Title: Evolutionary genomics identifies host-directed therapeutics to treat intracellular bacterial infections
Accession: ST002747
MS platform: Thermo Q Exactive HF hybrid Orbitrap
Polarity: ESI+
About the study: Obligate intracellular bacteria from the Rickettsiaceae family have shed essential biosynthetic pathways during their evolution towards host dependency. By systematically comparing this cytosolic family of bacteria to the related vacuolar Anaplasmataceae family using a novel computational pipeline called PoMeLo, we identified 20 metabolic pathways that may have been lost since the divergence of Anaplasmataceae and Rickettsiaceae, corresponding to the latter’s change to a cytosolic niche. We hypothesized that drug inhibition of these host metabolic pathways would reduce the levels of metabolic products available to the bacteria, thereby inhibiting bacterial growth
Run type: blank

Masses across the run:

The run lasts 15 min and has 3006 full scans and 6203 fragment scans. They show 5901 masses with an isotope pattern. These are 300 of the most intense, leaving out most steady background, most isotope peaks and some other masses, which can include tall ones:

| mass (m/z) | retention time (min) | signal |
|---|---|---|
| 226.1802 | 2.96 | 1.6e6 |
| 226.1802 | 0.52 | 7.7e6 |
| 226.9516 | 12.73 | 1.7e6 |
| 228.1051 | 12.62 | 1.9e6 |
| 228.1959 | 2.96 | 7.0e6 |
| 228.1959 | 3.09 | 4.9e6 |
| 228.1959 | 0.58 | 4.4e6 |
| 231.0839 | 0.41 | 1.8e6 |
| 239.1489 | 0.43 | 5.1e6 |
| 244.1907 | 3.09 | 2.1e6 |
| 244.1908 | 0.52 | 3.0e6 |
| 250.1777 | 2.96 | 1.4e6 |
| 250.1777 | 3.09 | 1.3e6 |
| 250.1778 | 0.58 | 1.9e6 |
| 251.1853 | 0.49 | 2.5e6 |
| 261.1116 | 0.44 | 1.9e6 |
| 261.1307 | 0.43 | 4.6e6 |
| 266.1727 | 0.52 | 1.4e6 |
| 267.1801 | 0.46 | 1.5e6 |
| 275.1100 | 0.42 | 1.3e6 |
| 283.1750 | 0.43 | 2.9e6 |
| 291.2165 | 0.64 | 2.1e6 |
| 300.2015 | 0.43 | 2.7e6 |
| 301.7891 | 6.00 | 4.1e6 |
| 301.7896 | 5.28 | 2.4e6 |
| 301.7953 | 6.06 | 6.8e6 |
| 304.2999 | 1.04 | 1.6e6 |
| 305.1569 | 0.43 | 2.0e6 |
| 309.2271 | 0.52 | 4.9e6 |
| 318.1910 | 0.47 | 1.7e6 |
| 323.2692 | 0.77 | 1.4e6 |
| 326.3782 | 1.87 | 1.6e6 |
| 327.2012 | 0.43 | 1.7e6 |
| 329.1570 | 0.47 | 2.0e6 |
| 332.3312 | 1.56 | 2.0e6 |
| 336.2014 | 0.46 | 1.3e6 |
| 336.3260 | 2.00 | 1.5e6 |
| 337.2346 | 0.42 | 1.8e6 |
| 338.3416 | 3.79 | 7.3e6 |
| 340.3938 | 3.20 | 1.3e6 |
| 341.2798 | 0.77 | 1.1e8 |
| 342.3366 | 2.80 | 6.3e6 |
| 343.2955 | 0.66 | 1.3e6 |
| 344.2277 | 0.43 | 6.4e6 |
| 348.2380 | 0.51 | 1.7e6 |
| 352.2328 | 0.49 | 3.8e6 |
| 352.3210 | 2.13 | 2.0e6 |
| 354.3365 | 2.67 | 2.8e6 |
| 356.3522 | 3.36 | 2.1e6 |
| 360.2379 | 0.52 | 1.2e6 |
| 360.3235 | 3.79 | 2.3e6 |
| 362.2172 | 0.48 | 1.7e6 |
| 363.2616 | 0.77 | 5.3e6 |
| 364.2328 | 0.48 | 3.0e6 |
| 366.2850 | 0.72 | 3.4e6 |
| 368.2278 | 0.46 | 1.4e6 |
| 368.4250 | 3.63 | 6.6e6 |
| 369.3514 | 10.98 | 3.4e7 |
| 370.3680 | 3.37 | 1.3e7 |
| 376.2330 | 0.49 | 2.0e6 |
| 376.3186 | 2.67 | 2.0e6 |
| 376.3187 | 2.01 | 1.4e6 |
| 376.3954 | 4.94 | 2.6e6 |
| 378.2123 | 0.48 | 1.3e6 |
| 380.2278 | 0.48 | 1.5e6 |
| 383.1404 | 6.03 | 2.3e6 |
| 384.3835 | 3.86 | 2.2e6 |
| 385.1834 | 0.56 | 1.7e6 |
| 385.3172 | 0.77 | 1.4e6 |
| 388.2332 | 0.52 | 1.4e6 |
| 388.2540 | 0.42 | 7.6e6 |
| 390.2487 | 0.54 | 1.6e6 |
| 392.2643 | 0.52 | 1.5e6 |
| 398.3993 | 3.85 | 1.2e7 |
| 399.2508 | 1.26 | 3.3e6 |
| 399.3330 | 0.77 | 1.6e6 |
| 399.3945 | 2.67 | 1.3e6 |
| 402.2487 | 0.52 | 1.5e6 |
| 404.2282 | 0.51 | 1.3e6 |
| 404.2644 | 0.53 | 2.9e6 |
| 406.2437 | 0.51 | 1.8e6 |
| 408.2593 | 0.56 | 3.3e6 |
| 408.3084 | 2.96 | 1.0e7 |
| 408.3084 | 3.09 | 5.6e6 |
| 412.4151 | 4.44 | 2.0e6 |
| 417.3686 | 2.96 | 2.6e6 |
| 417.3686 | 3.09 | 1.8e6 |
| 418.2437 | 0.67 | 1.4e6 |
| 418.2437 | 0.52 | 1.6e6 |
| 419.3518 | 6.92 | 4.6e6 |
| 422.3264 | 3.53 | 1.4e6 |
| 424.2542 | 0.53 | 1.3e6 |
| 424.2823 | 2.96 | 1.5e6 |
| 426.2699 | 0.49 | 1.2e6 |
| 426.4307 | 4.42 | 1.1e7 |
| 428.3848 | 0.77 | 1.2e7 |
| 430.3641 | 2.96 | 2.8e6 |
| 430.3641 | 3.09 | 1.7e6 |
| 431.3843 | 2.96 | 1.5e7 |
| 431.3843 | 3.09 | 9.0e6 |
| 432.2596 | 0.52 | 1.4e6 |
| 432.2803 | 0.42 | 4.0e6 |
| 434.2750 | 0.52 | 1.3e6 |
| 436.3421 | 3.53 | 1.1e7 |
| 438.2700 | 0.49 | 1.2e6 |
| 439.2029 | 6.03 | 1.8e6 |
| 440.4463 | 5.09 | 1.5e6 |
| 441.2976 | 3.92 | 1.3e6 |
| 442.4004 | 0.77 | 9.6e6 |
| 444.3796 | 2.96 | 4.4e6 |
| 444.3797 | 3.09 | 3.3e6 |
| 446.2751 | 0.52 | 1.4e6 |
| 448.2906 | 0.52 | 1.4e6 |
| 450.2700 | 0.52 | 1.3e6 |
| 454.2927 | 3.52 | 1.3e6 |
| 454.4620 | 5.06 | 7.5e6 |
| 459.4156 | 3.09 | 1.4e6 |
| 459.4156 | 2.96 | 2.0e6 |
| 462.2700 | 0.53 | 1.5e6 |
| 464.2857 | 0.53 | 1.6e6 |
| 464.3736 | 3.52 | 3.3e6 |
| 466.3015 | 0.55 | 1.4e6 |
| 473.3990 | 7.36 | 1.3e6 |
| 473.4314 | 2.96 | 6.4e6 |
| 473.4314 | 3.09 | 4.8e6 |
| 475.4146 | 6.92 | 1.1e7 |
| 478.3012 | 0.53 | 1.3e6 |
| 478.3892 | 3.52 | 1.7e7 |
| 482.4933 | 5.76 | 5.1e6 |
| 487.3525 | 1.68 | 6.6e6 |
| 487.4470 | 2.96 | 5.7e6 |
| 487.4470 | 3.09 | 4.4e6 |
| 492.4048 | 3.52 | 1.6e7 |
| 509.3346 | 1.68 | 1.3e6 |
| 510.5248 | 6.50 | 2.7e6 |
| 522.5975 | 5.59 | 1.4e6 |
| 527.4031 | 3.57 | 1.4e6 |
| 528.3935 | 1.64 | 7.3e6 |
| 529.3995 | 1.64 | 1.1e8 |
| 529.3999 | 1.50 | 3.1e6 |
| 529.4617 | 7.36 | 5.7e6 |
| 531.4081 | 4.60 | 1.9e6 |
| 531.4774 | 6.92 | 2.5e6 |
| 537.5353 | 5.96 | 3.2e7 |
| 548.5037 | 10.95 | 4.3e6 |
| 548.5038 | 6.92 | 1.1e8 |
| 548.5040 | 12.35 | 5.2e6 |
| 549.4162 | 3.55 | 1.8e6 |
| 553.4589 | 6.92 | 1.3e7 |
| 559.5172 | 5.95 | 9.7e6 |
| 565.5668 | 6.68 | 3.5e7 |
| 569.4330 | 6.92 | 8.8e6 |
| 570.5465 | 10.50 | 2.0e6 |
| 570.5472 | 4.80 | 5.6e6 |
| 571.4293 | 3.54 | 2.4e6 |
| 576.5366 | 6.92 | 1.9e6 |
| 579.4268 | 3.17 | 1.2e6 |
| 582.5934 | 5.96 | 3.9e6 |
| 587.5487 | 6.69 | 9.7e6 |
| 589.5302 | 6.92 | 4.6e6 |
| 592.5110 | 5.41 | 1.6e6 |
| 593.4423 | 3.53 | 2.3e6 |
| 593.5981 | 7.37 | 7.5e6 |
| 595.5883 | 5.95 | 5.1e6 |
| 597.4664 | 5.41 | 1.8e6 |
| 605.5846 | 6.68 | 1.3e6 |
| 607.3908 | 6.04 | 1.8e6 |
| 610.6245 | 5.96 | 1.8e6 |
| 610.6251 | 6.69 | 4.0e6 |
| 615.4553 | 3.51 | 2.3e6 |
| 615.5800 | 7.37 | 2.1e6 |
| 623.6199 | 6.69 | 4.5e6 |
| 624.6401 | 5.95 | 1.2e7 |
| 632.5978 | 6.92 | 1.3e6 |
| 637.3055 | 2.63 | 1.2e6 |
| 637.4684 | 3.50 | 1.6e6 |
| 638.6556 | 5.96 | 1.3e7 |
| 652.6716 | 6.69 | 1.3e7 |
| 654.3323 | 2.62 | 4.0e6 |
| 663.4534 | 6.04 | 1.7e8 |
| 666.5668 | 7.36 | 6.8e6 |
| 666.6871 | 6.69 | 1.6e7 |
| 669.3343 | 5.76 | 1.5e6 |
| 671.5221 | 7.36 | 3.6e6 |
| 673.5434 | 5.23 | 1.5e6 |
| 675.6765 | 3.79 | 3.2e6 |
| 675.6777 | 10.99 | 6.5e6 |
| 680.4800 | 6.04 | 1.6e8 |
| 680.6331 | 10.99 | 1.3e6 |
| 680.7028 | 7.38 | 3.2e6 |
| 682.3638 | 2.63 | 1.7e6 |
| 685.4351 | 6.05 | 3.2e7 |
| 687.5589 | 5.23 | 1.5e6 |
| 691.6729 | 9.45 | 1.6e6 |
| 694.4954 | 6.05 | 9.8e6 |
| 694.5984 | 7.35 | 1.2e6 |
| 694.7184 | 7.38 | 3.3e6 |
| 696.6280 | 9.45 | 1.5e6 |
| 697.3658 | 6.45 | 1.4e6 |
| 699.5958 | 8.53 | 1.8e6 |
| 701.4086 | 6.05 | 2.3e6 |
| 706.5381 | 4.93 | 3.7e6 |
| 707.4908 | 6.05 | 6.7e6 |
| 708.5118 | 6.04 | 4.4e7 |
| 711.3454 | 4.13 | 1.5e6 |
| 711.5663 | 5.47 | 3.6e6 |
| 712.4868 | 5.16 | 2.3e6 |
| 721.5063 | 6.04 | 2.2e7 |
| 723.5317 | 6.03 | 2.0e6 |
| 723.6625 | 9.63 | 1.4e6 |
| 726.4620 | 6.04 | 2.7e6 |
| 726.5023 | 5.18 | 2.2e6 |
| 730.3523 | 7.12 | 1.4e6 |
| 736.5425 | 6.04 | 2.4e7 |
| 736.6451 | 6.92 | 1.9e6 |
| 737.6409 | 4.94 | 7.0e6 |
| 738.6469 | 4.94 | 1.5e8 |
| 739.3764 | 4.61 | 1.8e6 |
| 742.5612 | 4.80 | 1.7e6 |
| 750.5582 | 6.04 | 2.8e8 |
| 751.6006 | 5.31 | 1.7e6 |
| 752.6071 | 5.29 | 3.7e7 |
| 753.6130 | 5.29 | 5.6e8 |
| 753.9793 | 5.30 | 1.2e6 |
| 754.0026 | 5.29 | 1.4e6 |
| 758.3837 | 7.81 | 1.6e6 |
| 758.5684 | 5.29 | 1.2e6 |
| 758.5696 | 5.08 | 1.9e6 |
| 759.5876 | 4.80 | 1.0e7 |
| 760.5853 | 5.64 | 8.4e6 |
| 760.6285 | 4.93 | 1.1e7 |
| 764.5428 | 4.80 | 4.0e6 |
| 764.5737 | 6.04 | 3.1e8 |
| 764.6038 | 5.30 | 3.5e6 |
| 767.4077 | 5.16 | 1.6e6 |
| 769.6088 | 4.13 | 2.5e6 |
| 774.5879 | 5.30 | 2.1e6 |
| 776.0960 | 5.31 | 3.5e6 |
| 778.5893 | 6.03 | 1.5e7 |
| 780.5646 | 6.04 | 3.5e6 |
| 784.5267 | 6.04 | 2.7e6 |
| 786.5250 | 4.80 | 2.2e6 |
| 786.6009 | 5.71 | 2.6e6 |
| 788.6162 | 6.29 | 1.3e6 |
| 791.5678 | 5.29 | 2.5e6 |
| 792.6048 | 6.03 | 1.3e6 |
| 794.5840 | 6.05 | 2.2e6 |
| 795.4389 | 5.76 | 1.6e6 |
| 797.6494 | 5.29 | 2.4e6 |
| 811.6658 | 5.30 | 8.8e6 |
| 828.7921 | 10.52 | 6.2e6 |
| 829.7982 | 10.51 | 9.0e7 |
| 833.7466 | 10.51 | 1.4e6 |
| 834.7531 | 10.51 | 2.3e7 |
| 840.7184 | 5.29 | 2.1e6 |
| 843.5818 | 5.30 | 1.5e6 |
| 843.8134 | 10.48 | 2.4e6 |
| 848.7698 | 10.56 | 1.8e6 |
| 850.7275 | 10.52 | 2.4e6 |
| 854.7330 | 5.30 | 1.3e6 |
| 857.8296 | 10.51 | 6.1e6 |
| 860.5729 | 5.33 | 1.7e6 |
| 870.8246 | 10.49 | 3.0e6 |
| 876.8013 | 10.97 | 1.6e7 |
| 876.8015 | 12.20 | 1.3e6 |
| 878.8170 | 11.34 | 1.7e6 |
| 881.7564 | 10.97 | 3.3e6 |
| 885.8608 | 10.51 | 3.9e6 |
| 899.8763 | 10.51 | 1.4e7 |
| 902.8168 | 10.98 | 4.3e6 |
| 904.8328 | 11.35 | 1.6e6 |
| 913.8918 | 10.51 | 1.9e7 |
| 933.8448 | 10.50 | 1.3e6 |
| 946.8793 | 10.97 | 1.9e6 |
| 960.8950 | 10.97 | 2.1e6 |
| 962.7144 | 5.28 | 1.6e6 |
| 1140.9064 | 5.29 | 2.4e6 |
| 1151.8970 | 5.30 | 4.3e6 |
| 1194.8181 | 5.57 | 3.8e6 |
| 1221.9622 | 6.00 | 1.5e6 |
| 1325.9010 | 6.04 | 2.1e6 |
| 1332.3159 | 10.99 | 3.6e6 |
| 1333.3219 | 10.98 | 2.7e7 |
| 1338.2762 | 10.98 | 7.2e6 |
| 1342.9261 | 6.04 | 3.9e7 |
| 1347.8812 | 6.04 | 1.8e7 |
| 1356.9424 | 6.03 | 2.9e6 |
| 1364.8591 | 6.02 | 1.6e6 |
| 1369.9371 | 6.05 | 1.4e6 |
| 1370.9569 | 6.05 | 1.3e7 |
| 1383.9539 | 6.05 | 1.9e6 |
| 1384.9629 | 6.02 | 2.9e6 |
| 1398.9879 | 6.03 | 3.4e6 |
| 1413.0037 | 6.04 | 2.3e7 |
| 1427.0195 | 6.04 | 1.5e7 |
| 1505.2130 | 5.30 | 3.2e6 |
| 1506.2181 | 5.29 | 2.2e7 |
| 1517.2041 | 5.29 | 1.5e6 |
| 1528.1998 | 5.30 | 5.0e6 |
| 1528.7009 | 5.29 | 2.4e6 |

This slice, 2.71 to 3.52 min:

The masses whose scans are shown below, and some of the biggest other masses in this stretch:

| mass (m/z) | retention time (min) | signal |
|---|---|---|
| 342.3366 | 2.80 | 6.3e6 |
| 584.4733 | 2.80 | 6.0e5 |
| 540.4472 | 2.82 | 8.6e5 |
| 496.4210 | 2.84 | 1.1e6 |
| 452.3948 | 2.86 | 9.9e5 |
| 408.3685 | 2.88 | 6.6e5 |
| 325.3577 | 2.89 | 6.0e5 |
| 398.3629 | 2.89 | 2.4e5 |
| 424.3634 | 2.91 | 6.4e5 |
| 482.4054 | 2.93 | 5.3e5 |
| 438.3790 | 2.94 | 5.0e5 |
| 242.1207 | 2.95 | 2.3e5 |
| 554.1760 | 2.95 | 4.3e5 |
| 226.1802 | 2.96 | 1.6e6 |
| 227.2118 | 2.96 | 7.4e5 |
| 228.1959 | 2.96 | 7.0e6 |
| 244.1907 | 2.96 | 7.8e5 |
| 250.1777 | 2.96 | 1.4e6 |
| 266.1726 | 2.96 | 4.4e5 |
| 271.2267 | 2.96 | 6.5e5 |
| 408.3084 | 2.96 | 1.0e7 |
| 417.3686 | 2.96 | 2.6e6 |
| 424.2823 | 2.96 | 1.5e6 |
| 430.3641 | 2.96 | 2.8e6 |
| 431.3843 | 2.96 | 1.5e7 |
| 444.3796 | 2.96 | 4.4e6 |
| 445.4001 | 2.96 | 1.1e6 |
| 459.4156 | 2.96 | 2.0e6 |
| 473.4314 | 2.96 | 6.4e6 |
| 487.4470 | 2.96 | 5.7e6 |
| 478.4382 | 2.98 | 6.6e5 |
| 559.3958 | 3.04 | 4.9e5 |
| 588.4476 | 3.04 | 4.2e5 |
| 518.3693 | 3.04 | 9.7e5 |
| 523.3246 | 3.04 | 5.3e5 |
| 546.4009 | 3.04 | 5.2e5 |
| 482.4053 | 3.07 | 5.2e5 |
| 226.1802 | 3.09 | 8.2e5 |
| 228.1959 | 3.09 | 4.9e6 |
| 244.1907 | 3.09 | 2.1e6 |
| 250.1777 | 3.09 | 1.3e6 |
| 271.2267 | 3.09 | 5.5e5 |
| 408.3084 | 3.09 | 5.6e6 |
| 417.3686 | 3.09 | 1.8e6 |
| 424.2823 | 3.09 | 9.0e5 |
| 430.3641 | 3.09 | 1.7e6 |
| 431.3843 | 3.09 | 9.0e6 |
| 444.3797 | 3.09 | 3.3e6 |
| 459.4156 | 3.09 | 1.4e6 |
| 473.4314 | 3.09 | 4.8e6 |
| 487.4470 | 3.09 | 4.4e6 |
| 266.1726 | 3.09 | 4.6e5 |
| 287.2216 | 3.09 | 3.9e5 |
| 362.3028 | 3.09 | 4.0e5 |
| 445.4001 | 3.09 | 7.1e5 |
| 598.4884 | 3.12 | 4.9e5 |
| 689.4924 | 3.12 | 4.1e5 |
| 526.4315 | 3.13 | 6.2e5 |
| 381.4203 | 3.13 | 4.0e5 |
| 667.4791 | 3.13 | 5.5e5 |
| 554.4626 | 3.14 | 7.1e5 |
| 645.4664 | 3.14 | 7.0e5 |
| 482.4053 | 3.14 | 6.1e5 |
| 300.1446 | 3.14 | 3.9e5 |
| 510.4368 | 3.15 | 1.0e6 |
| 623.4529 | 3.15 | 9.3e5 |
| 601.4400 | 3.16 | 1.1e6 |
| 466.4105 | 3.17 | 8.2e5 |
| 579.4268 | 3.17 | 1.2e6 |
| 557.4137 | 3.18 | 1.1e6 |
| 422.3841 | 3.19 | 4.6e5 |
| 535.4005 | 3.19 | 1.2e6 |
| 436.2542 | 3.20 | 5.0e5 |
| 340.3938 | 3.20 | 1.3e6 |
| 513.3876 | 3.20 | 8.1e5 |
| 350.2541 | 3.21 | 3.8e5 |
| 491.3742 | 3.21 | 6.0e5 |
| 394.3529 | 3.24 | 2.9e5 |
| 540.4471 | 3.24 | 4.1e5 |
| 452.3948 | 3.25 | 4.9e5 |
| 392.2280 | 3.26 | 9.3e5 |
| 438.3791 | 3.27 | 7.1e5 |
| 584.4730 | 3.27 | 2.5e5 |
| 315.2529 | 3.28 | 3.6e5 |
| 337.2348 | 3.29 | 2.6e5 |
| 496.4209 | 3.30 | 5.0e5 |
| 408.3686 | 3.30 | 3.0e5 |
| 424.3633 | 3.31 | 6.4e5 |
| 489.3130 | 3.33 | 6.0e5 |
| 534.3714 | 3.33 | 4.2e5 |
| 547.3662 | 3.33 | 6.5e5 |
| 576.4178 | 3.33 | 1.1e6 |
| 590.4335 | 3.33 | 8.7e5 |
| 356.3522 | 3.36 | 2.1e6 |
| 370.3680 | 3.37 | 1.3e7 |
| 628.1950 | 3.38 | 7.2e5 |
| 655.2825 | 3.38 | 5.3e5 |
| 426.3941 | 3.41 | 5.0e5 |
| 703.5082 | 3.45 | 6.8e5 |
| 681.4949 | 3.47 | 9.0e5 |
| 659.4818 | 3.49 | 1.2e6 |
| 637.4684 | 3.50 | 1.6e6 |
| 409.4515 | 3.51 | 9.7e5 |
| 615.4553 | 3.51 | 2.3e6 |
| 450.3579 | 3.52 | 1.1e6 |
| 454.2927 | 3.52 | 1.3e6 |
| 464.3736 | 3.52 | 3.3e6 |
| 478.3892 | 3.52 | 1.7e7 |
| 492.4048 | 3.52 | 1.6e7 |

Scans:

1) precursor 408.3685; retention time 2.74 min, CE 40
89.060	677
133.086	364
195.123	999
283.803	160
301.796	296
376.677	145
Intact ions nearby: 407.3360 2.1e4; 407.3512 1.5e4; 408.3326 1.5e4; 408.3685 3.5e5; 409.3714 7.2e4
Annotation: Likely formula C22H46O5 ([M+NH4]+, ion C22H50NO5+). Likely class: Organooxygen compounds.
Chance of each structure for C22H46O5 [M+NH4]+:
  0.30 2-[2-[2-(2-tetradecoxyethoxy)ethoxy]ethoxy]ethanol, CCCCCCCCCCCCCCOCCOCCOCCOCCO
  0.03 CCCCCCCCCCCCC(C)OCCOCCOCCOCCO (in silico)
  0.67 none of these
Fragment ions:
  195.123 C8H19O5+

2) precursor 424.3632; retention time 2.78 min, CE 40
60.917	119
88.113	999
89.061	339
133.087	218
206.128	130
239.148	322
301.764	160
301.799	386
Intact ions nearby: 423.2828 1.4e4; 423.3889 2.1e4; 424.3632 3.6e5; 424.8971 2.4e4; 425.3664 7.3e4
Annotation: Composition C22H50NO6+; not identified further. This scan alone may not settle the call.

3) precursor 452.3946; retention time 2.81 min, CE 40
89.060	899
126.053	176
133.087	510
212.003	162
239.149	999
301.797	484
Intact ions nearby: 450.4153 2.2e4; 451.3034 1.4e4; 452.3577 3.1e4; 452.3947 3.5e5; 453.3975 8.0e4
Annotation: Composition C24H54NO6+; not identified further. This scan alone may not settle the call.

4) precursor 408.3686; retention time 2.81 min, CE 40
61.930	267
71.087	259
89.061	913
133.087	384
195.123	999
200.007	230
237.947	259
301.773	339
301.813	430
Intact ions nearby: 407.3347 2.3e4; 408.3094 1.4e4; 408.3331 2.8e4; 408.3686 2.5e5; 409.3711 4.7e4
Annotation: Best ion formula, uncertain: C22H50NO5+. This scan alone may not settle the call.
Chance of each structure for C22H46O5 [M+NH4]+:
  0.22 2-[2-[2-(2-tetradecoxyethoxy)ethoxy]ethoxy]ethanol, CCCCCCCCCCCCCCOCCOCCOCCOCCO
  0.78 none of these
Fragment ions:
  71.087 C5H11+
  195.123 C8H19O5+

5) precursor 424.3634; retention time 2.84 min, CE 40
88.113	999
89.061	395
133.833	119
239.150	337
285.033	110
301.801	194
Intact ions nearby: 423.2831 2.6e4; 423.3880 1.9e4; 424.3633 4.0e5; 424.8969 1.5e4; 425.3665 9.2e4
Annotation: Best ion formula, uncertain: C22H50NO6+. Likely class: Organooxygen compounds.
Fragment ions:
  239.150 C10H23O6+ (loss of C12H27N)

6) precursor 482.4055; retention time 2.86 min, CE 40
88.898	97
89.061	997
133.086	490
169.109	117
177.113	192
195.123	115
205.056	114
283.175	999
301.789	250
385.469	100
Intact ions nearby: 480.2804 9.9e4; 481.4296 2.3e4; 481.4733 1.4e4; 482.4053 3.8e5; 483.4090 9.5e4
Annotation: Composition C25H56NO7+; not identified further. This scan alone may not settle the call.

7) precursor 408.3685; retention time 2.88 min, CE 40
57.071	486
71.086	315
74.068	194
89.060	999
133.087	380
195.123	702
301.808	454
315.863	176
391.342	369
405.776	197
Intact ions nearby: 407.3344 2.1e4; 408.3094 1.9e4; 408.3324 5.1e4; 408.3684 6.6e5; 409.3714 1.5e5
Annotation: Best ion formula, uncertain: C22H50NO5+. This scan alone may not settle the call.

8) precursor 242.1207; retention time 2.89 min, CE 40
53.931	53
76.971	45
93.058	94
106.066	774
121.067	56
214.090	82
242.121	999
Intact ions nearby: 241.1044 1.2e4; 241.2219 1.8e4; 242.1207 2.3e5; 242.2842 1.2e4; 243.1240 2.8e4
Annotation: Precursor loses C2H4 to 214.090. Low-mass fragments fit 106.066 C7H8N+. Tentative formulas, best first: C12H20NO2S+ 0.41. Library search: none.

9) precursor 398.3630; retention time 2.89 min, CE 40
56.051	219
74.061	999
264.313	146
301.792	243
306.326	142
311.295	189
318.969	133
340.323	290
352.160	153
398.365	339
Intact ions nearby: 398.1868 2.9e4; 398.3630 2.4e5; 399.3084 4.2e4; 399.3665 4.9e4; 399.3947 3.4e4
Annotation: Best ion formula, uncertain: C24H48NO3+.
Fragment ions:
  56.051 C3H6N+
  74.061 C3H8NO+
  340.323 C21H42NO2+ (loss of C3H6O)
  398.365 C24H48NO3+ (precursor)

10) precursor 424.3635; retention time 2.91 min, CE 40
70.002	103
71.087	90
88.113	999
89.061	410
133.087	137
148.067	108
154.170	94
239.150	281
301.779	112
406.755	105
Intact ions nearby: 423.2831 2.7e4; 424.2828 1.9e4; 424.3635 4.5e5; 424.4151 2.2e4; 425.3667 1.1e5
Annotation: Best ion formula, uncertain: C22H50NO6+.
Fragment ions:
  71.087 C5H11+
  239.150 C10H23O6+ (loss of C12H27N)

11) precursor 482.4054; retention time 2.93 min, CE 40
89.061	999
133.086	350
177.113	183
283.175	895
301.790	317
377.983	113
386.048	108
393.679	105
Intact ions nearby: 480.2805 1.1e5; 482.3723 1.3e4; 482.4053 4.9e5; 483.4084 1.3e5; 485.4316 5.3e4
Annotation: Composition C25H56NO7+; not identified further. This scan alone may not settle the call.

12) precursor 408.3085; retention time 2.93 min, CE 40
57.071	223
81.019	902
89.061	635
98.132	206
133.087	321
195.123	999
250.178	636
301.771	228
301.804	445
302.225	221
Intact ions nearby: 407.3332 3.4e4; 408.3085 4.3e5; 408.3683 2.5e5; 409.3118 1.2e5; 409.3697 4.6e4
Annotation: Best ion formula, uncertain: C22H43NNaO4+. Another ion of the same compound would help confirm this.
Fragment ions:
  57.071 C4H9+
  250.178 C13H25NNaO2+ (loss of C9H18O2)

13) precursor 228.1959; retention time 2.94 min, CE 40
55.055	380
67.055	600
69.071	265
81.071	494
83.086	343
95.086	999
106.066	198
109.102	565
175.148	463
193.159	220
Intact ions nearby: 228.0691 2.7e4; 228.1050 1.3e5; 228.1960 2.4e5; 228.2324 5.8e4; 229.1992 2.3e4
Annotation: Likely formula C13H25NO2 ([M+H]+, ion C13H26NO2+). The spectrum may be mixed.
Fragment ions:
  55.055 C4H7+ (loss of C9H19NO2)
  67.055 C5H7+ (loss of C8H19NO2)
  69.071 C5H9+ (loss of C8H17NO2)
  81.071 C6H9+ (loss of C7H17NO2)
  83.086 C6H11+ (loss of C7H15NO2)
  95.086 C7H11+ (loss of C6H15NO2)
  106.066 C7H8N+
  109.102 C8H13+ (loss of C5H13NO2)
  175.148 C13H19+ (loss of 2 H2O + NH3)
  193.159 C13H21O+ (loss of H2O + NH3)

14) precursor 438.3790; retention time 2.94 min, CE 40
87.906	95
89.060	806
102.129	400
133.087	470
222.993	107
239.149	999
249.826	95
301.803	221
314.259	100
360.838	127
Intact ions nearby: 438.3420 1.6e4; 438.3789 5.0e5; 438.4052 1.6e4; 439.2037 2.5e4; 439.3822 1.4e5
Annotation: Composition C23H52NO6+; not identified further. This scan alone may not settle the call.

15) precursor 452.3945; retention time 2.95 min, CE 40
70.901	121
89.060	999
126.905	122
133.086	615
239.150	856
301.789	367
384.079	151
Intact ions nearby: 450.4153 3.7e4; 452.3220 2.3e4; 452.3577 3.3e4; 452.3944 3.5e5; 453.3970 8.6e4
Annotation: [M+NH4]+ of C24H50O6; probably CCCCCCCCCCCCCCOCCOCCOCCOCCOCCO or a near isomer.
Fragment ions:
  239.150 C10H23O6+

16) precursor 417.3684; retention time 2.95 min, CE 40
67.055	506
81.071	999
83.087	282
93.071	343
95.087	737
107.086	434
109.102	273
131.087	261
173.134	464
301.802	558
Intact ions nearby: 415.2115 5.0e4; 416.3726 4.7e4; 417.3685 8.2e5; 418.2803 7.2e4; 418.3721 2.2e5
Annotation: Low-mass fragments fit 173.134 C13H17+, 109.102 C8H13+, 107.086 C8H11+, 95.087 C7H11+, 93.071 C7H9+. Formula: undetermined. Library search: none.

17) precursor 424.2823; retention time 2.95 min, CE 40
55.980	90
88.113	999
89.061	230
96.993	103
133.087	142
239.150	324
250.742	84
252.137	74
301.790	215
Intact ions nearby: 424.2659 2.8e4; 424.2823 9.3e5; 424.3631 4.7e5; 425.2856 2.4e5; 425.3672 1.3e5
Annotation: Best ion formula, uncertain: C22H43KNO4+. Another ion of the same compound would help confirm this.
Fragment ions:
  88.113 C5H14N+
  96.993 C4HO3+
  252.137 C12H23KNO2+ (loss of C10H20O2)

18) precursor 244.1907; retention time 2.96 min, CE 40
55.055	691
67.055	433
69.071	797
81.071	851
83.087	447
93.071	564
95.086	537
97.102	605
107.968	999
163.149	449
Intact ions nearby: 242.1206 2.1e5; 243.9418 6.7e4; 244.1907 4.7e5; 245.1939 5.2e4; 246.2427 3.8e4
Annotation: Composition C13H26NO3+; not identified further.
Fragment ions:
  55.055 C4H7+ (loss of C9H19NO3)
  67.055 C5H7+ (loss of C8H19NO3)
  69.071 C5H9+ (loss of C8H17NO3)
  81.071 C6H9+ (loss of C7H17NO3)
  83.087 C6H11+ (loss of C7H15NO3)
  93.071 C7H9+
  95.086 C7H11+ (loss of C6H15NO3)
  97.102 C7H13+ (loss of C6H13NO3)
  163.149 C12H19+

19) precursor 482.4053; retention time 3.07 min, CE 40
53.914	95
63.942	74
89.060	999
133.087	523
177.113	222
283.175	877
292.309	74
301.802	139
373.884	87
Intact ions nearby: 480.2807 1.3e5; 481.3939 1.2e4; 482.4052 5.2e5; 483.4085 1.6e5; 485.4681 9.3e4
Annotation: Likely formula C25H52O7 ([M+NH4]+, ion C25H56NO7+). Likely class: Organooxygen compounds. This scan alone may not settle the call.
Chance of each structure for C25H52O7 [M+NH4]+:
  0.22 CCCCCCCCCCCCCOCCOCCOCCOCCOCCOCCO
  0.06 CCCCCCCCCCCC(C)OCCOCCOCCOCCOCCOCCO (in silico)
  0.72 none of these

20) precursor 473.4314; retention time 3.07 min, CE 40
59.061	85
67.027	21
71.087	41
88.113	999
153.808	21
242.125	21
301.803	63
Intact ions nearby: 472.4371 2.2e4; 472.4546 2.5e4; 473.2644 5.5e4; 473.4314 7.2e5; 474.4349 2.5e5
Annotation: Tentative formulas, best first: C27H57N2O4+ 0.56. If C27H57N2O4+: fragments: 88.113 C5H14N+, 71.087 C5H11+, 59.061 C2H7N2+. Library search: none.

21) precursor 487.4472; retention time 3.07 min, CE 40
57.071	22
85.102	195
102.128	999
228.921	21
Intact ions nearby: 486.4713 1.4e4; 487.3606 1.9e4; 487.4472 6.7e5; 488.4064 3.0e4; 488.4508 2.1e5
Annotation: Tentative formulas, best first: C28H59N2O4+ 0.87. If C28H59N2O4+: fragments: 102.128 C6H16N+, 85.102 C6H13+. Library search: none.

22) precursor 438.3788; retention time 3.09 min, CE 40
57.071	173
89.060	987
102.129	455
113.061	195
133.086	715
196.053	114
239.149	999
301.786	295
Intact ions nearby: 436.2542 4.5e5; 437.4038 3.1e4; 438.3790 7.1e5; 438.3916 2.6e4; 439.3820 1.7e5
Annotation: Best ion formula, uncertain: C23H52NO6+. Likely class: Organooxygen compounds.
Fragment ions:
  57.071 C4H9+
  113.061 C6H9O2+

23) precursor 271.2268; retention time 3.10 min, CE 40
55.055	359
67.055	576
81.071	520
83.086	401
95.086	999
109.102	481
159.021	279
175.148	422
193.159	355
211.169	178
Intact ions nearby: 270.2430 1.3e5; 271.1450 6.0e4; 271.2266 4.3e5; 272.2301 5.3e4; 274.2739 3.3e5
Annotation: Likely formula C16H30O3 ([M+H]+, ion C16H31O3+).
Fragment ions:
  55.055 C4H7+
  67.055 C5H7+
  81.071 C6H9+ (loss of C10H22O3)
  83.086 C6H11+ (loss of C10H20O3)
  95.086 C7H11+ (loss of C9H20O3)
  109.102 C8H13+ (loss of C8H18O3)
  175.148 C13H19+
  193.159 C13H21O+

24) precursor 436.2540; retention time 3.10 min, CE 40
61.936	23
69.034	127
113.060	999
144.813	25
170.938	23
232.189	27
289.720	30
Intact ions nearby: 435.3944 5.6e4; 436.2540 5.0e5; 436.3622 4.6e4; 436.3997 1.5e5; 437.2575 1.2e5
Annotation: Best ion formula, uncertain: C20H38NO9+.
Chance of each structure for C20H34O9 [M+NH4]+:
  0.27 C=C(C)C(=O)OCCOCCOCCOCCOCCOCCOC(=O)C(=C)C
  0.04 COC1C=COC(C)C1OC1CC(O)C(OC2CC(OC)C(O)C(C)O2)C(C)O1
  0.69 none of these
Fragment ions:
  69.034 C4H5O+
  113.060 C6H9O2+

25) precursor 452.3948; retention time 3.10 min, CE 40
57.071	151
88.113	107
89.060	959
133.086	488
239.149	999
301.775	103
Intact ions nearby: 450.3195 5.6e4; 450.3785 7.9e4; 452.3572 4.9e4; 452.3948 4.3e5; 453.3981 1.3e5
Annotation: Likely formula C24H50O6 ([M+NH4]+, ion C24H54NO6+). Likely class: Organooxygen compounds. This scan alone may not settle the call.
Chance of each structure for C24H50O6 [M+NH4]+:
  0.46 CCCCCCCCCCCCCCOCCOCCOCCOCCOCCO
  0.54 none of these
Fragment ions:
  57.071 C4H9+

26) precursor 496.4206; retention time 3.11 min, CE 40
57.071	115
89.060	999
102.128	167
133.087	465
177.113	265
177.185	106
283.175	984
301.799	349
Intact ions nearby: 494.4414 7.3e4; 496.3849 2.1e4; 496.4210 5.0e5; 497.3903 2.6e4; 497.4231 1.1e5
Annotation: Likely formula C26H54O7 ([M+NH4]+, ion C26H58NO7+).
Fragment ions:
  57.071 C4H9+

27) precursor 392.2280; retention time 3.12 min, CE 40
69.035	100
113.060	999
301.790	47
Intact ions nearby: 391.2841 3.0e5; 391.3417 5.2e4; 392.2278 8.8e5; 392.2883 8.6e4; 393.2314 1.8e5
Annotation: Tentatively C=C(C)C(=O)OCCOCCOCCOCCOCCOC(=O)C(=C)C or a related isomer (C18H30O8, [M+NH4]+).
Chance of each structure for C18H30O8 [M+NH4]+:
  0.37 C=C(C)C(=O)OCCOCCOCCOCCOCCOC(=O)C(=C)C
  0.63 none of these
Fragment ions:
  69.035 C4H5O+
  113.060 C6H9O2+

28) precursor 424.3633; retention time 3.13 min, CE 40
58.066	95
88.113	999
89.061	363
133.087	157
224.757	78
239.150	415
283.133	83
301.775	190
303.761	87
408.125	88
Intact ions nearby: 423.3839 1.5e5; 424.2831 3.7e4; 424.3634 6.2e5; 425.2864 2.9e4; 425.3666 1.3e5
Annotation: Best ion formula, uncertain: C22H50NO6+. Likely class: Organooxygen compounds.
Fragment ions:
  239.150 C10H23O6+ (loss of C12H27N)

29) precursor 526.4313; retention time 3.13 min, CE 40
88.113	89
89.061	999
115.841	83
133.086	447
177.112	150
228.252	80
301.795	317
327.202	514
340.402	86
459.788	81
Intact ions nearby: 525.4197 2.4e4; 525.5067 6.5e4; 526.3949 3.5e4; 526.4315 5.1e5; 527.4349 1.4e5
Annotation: Likely formula C27H56O8 ([M+NH4]+, ion C27H60NO8+). Likely class: Organooxygen compounds. This scan alone may not settle the call.
Chance of each structure for C27H56O8 [M+NH4]+:
  0.17 CCCCCCCCCCCCCOCCOCCOCCOCCOCCOCCOCCO
  0.09 CCCCCCCCCCCC(C)OCCOCCOCCOCCOCCOCCOCCO (in silico)
  0.74 none of these

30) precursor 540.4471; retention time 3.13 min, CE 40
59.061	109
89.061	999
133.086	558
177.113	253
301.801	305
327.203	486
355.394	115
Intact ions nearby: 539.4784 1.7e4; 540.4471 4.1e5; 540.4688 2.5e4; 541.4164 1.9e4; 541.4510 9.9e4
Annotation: Tentatively CCCCCCCCCCCCCCOCCOCCOCCOCCOCCOCCOCCO or a related isomer (C28H58O8, [M+NH4]+). Likely class: Organooxygen compounds.
Fragment ions:
  327.203 C14H31O8+

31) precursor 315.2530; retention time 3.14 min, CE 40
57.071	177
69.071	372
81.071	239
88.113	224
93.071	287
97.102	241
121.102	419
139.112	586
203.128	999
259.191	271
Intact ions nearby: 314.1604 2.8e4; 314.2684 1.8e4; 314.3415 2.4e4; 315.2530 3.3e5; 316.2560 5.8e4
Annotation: Composition C18H35O4+; not identified further. This scan alone may not settle the call.

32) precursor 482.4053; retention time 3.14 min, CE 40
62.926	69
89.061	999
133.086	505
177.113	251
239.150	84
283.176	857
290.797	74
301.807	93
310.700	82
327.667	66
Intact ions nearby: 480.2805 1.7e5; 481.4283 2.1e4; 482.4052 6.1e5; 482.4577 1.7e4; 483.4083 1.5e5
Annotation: Likely formula C25H52O7 ([M+NH4]+, ion C25H56NO7+). Likely class: Organooxygen compounds.
Chance of each structure for C25H52O7 [M+NH4]+:
  0.27 CCCCCCCCCCCCCOCCOCCOCCOCCOCCOCCO
  0.08 CCCCCCCCCCCC(C)OCCOCCOCCOCCOCCOCCO (in silico)
  0.65 none of these
Fragment ions:
  239.150 C10H23O6+

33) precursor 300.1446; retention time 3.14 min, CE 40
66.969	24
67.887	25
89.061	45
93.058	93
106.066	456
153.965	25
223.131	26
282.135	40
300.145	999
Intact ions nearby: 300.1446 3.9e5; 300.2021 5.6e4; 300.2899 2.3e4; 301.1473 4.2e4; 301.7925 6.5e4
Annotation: Tentative formulas, best first: C14H22NO6+ 0.89. The first would be C14H21NO6 as [M+H]+. If C14H22NO6+: assigned product ions: 282.135 C14H20NO5+, 106.066 C7H8N+, 89.061 C4H9O2+. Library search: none.

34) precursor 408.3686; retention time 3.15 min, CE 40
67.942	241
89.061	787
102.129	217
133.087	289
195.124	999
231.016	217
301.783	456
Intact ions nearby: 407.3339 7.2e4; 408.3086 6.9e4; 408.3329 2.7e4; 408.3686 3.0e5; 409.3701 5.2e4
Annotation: Best ion formula, uncertain: C22H50NO5+.
Fragment ions:
  195.124 C8H19O5+

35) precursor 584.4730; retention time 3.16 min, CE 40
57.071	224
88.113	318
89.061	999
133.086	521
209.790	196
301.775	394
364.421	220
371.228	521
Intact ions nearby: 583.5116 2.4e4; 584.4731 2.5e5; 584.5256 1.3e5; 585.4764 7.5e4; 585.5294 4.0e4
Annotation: Best ion formula, uncertain: C30H66NO9+. Likely class: Organooxygen compounds.
Fragment ions:
  57.071 C4H9+
  89.061 C4H9O2+
  133.086 C6H13O3+

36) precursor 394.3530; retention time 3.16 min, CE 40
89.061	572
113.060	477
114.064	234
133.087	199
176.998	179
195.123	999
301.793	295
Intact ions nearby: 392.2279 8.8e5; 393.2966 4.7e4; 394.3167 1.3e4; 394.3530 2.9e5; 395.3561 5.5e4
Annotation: Likely formula C21H44O5 ([M+NH4]+, ion C21H48NO5+). Likely class: Organooxygen compounds.
Chance of each structure for C21H44O5 [M+NH4]+:
  0.14 2-[2-[2-(2-tridecoxyethoxy)ethoxy]ethoxy]ethanol, CCCCCCCCCCCCCOCCOCCOCCOCCO
  0.86 none of these
Fragment ions:
  113.060 C6H9O2+
  195.123 C8H19O5+ (loss of C13H29N)

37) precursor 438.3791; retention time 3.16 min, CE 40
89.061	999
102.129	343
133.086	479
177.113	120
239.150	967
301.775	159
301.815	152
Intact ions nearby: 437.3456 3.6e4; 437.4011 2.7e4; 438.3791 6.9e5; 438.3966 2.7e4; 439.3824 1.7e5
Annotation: Best ion formula, uncertain: C23H52NO6+.
Fragment ions:
  239.150 C10H23O6+ (loss of C13H29N)

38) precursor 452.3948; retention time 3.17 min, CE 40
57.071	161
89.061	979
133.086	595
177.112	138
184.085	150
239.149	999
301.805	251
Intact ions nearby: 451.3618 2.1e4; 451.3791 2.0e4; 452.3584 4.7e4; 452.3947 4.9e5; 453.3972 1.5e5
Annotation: Likely formula C24H50O6 ([M+NH4]+, ion C24H54NO6+). This scan alone may not settle the call.
Chance of each structure for C24H50O6 [M+NH4]+:
  0.46 CCCCCCCCCCCCCCOCCOCCOCCOCCOCCO
  0.54 none of these
Fragment ions:
  57.071 C4H9+

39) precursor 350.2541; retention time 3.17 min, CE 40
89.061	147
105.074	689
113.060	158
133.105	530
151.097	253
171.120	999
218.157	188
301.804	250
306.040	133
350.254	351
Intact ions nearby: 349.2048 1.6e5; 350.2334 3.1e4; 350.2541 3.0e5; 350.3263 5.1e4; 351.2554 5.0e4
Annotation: Low-mass fragments fit 113.060 C6H9O2+, 89.061 C4H9O2+. Formula: undetermined. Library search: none.

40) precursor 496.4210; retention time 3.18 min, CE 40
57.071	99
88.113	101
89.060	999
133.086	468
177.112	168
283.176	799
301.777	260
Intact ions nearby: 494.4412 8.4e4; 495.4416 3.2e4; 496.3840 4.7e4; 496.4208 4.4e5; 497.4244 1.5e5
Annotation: Likely formula C26H54O7 ([M+NH4]+, ion C26H58NO7+). Likely class: Organooxygen compounds.
Fragment ions:
  57.071 C4H9+

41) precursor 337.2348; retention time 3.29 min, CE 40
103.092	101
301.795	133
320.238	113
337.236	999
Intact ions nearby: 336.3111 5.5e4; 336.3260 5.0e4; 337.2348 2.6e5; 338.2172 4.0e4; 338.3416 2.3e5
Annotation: Composition C18H34NaO4+; not identified further. Another ion of the same compound would help confirm this.

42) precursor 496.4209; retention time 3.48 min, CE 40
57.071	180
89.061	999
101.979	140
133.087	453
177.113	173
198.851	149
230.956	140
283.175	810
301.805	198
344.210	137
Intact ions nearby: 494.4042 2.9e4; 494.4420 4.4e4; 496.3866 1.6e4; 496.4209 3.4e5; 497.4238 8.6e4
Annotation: Composition C26H58NO7+; not identified further. This scan alone may not settle the call.

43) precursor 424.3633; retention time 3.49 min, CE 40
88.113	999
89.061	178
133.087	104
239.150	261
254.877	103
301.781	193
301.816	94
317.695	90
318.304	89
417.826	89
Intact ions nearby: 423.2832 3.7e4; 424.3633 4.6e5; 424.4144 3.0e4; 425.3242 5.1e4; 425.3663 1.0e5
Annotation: Composition C22H50NO6+; not identified further. Likely class: Organooxygen compounds. This scan alone may not settle the call.
Fragment ions:
  239.150 C10H23O6+ (loss of C12H27N)

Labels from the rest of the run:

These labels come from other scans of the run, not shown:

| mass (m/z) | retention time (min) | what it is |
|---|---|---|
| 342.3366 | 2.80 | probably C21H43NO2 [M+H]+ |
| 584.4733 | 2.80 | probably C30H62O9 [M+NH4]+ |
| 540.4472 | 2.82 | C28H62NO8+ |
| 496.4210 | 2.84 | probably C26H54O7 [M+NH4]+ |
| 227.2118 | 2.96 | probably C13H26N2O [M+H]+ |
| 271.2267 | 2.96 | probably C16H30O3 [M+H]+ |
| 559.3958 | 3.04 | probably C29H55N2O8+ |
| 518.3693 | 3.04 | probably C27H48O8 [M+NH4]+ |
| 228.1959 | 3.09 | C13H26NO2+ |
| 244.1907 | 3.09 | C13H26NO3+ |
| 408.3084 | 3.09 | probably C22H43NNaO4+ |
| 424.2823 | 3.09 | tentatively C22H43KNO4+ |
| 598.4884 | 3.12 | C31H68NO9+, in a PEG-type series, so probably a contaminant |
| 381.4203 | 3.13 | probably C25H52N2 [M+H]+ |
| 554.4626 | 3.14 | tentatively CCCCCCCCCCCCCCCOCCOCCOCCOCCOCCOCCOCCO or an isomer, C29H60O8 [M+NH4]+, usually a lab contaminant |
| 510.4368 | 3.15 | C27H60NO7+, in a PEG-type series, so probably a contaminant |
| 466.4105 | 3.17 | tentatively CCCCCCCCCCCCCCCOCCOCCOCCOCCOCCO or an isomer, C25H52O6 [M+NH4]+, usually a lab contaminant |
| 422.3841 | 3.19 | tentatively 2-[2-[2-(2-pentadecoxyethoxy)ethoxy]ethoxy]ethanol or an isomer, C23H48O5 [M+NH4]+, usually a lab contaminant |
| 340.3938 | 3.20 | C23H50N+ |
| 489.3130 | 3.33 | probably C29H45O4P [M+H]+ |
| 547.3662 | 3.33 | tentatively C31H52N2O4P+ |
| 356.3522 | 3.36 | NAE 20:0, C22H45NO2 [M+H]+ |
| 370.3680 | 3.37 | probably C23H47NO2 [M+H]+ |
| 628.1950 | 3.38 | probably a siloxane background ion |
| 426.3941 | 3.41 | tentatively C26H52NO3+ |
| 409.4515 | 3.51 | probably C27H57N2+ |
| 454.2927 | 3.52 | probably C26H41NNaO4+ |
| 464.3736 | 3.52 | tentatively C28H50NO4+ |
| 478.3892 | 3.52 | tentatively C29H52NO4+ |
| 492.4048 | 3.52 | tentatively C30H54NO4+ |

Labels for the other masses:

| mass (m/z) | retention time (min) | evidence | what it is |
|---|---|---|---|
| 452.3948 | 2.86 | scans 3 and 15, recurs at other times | likely CCCCCCCCCCCCCCOCCOCCOCCOCCOCCO or an isomer, C24H50O6 [M+NH4]+, usually a lab contaminant (perhaps background, or a peak's tail) |
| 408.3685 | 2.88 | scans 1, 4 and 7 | probably C22H46O5 [M+NH4]+ |
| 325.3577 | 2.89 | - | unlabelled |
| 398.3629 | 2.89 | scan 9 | tentatively C24H48NO3+ |
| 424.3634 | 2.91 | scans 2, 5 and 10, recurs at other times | probably C22H50NO6+ (perhaps background, or a peak's tail) |
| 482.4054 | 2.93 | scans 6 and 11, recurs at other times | probably C25H56NO7+ (perhaps background, or a peak's tail) |
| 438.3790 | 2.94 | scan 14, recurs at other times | probably C23H52NO6+ (perhaps background, or a peak's tail) |
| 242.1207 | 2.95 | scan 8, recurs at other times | unlabelled (perhaps background, or a peak's tail) |
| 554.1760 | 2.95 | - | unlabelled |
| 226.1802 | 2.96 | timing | probably [M+H-H2O]+ of the molecule that gives 244.1907 (C13H25NO3) |
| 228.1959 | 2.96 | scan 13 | probably C13H25NO2 [M+H]+ (the spectrum may be mixed) |
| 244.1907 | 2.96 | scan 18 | C13H26NO3+, which with 266.1726 and 226.1802 fits [M+H]+ of C13H25NO3 |
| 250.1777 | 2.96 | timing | probably [M+Na]+ of the molecule that gives 228.1959 (C13H25NO2) |
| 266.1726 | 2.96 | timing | probably [M+Na]+ of the molecule that gives 244.1907 (C13H25NO3) |
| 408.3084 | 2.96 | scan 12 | tentatively C22H43NNaO4+ |
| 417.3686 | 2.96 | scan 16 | unlabelled |
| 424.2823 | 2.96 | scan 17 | tentatively C22H43KNO4+ |
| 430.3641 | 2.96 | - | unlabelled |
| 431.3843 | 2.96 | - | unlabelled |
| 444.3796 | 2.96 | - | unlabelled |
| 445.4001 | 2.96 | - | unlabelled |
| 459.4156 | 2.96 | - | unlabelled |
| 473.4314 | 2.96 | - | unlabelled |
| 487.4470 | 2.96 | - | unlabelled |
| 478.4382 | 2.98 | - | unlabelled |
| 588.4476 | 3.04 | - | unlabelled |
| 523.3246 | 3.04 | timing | probably [M+Na]+ of the molecule that gives 518.3693 (C27H48O8) |
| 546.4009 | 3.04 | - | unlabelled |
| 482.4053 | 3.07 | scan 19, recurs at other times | probably C25H52O7 [M+NH4]+ (perhaps background, or a peak's tail) |
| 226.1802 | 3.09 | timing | probably [M+H-H2O]+ of the molecule that gives 244.1907 (C13H25NO3) |
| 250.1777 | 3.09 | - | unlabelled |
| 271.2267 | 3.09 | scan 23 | probably C16H30O3 [M+H]+ |
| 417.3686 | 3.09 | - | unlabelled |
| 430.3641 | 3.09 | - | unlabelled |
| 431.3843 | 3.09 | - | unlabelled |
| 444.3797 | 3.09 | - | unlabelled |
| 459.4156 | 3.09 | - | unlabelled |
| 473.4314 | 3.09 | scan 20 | unlabelled |
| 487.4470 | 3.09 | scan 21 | unlabelled |
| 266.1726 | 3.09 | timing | probably [M+Na]+ of the molecule that gives 244.1907 (C13H25NO3) |
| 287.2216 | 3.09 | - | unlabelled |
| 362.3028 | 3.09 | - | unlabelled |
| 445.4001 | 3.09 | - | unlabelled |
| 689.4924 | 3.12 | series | probably a PEG-type polymer or detergent, in a series 44.026 Da apart in neutral mass |
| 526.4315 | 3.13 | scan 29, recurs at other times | probably C27H56O8 [M+NH4]+ (perhaps background, or a peak's tail) |
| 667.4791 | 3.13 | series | probably a PEG-type polymer or detergent, in a series 44.026 Da apart in neutral mass |
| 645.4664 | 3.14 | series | probably a PEG-type polymer or detergent, in a series 44.026 Da apart in neutral mass |
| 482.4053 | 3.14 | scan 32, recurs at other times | probably C25H52O7 [M+NH4]+ (perhaps background, or a peak's tail) |
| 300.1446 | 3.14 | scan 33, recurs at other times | unlabelled (perhaps background, or a peak's tail) |
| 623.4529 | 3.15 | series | probably a PEG-type polymer or detergent, in a series 44.026 Da apart in neutral mass |
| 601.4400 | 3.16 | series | probably a PEG-type polymer or detergent, in a series 44.026 Da apart in neutral mass |
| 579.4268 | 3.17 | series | probably a PEG-type polymer or detergent, in a series 44.026 Da apart in neutral mass |
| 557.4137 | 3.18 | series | probably a PEG-type polymer or detergent, in a series 44.026 Da apart in neutral mass |
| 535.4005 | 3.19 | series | probably a PEG-type polymer or detergent, in a series 44.026 Da apart in neutral mass |
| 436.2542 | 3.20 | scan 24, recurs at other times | tentatively C20H38NO9+ (perhaps background, or a peak's tail) |
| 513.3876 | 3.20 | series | probably a PEG-type polymer or detergent, in a series 44.026 Da apart in neutral mass |
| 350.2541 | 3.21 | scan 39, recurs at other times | unlabelled (perhaps background, or a peak's tail) |
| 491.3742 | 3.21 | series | probably a PEG-type polymer or detergent, in a series 44.026 Da apart in neutral mass |
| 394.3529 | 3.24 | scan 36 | probably C21H44O5 [M+NH4]+ |
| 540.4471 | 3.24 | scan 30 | tentatively CCCCCCCCCCCCCCOCCOCCOCCOCCOCCOCCOCCO or an isomer, C28H58O8 [M+NH4]+, usually a lab contaminant |
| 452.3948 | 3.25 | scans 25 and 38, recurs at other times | probably C24H50O6 [M+NH4]+ (perhaps background, or a peak's tail) |
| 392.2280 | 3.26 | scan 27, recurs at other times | tentatively C=C(C)C(=O)OCCOCCOCCOCCOCCOC(=O)C(=C)C or an isomer, C18H30O8 [M+NH4]+, usually a lab contaminant (perhaps background, or a peak's tail) |
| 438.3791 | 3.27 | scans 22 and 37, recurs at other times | tentatively C23H52NO6+ (perhaps background, or a peak's tail) |
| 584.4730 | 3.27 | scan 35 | tentatively C30H66NO9+ |
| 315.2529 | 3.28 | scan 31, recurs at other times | probably C18H35O4+ (perhaps background, or a peak's tail) |
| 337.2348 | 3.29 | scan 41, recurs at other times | probably C18H34NaO4+ (perhaps background, or a peak's tail) |
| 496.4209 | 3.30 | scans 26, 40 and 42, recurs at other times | probably C26H54O7 [M+NH4]+ (perhaps background, or a peak's tail) |
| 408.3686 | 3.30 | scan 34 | tentatively C22H50NO5+ |
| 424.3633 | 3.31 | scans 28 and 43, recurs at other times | tentatively C22H50NO6+ (perhaps background, or a peak's tail) |
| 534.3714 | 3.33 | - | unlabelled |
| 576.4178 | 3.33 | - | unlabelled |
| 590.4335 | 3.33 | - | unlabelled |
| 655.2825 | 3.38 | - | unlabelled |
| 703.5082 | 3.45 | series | probably a PEG-type polymer or detergent, in a series 44.026 Da apart in neutral mass |
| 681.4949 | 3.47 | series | probably a PEG-type polymer or detergent, in a series 44.026 Da apart in neutral mass |
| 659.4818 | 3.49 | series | probably a PEG-type polymer or detergent, in a series 44.026 Da apart in neutral mass |
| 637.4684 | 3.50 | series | probably a PEG-type polymer or detergent, in a series 44.026 Da apart in neutral mass |
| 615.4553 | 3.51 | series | probably a PEG-type polymer or detergent, in a series 44.026 Da apart in neutral mass |
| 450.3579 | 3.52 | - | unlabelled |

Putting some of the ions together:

- At 2.96 min, 2 masses probably come from one molecule, C13H25NO2: 228.1959 [M+H]+ and 250.1777 [M+Na]+.
- At 2.96 min, 3 masses probably come from one molecule, C13H25NO3: 244.1907 [M+H]+, 266.1726 [M+Na]+ and 226.1802 [M+H-H2O]+.
- At 3.04 min, 2 masses probably come from one molecule, C27H48O8: 518.3693 [M+NH4]+ and 523.3246 [M+Na]+.
- At 3.09 min, 3 masses probably come from one molecule, C13H25NO3: 244.1907 [M+H]+, 266.1726 [M+Na]+ and 226.1802 [M+H-H2O]+.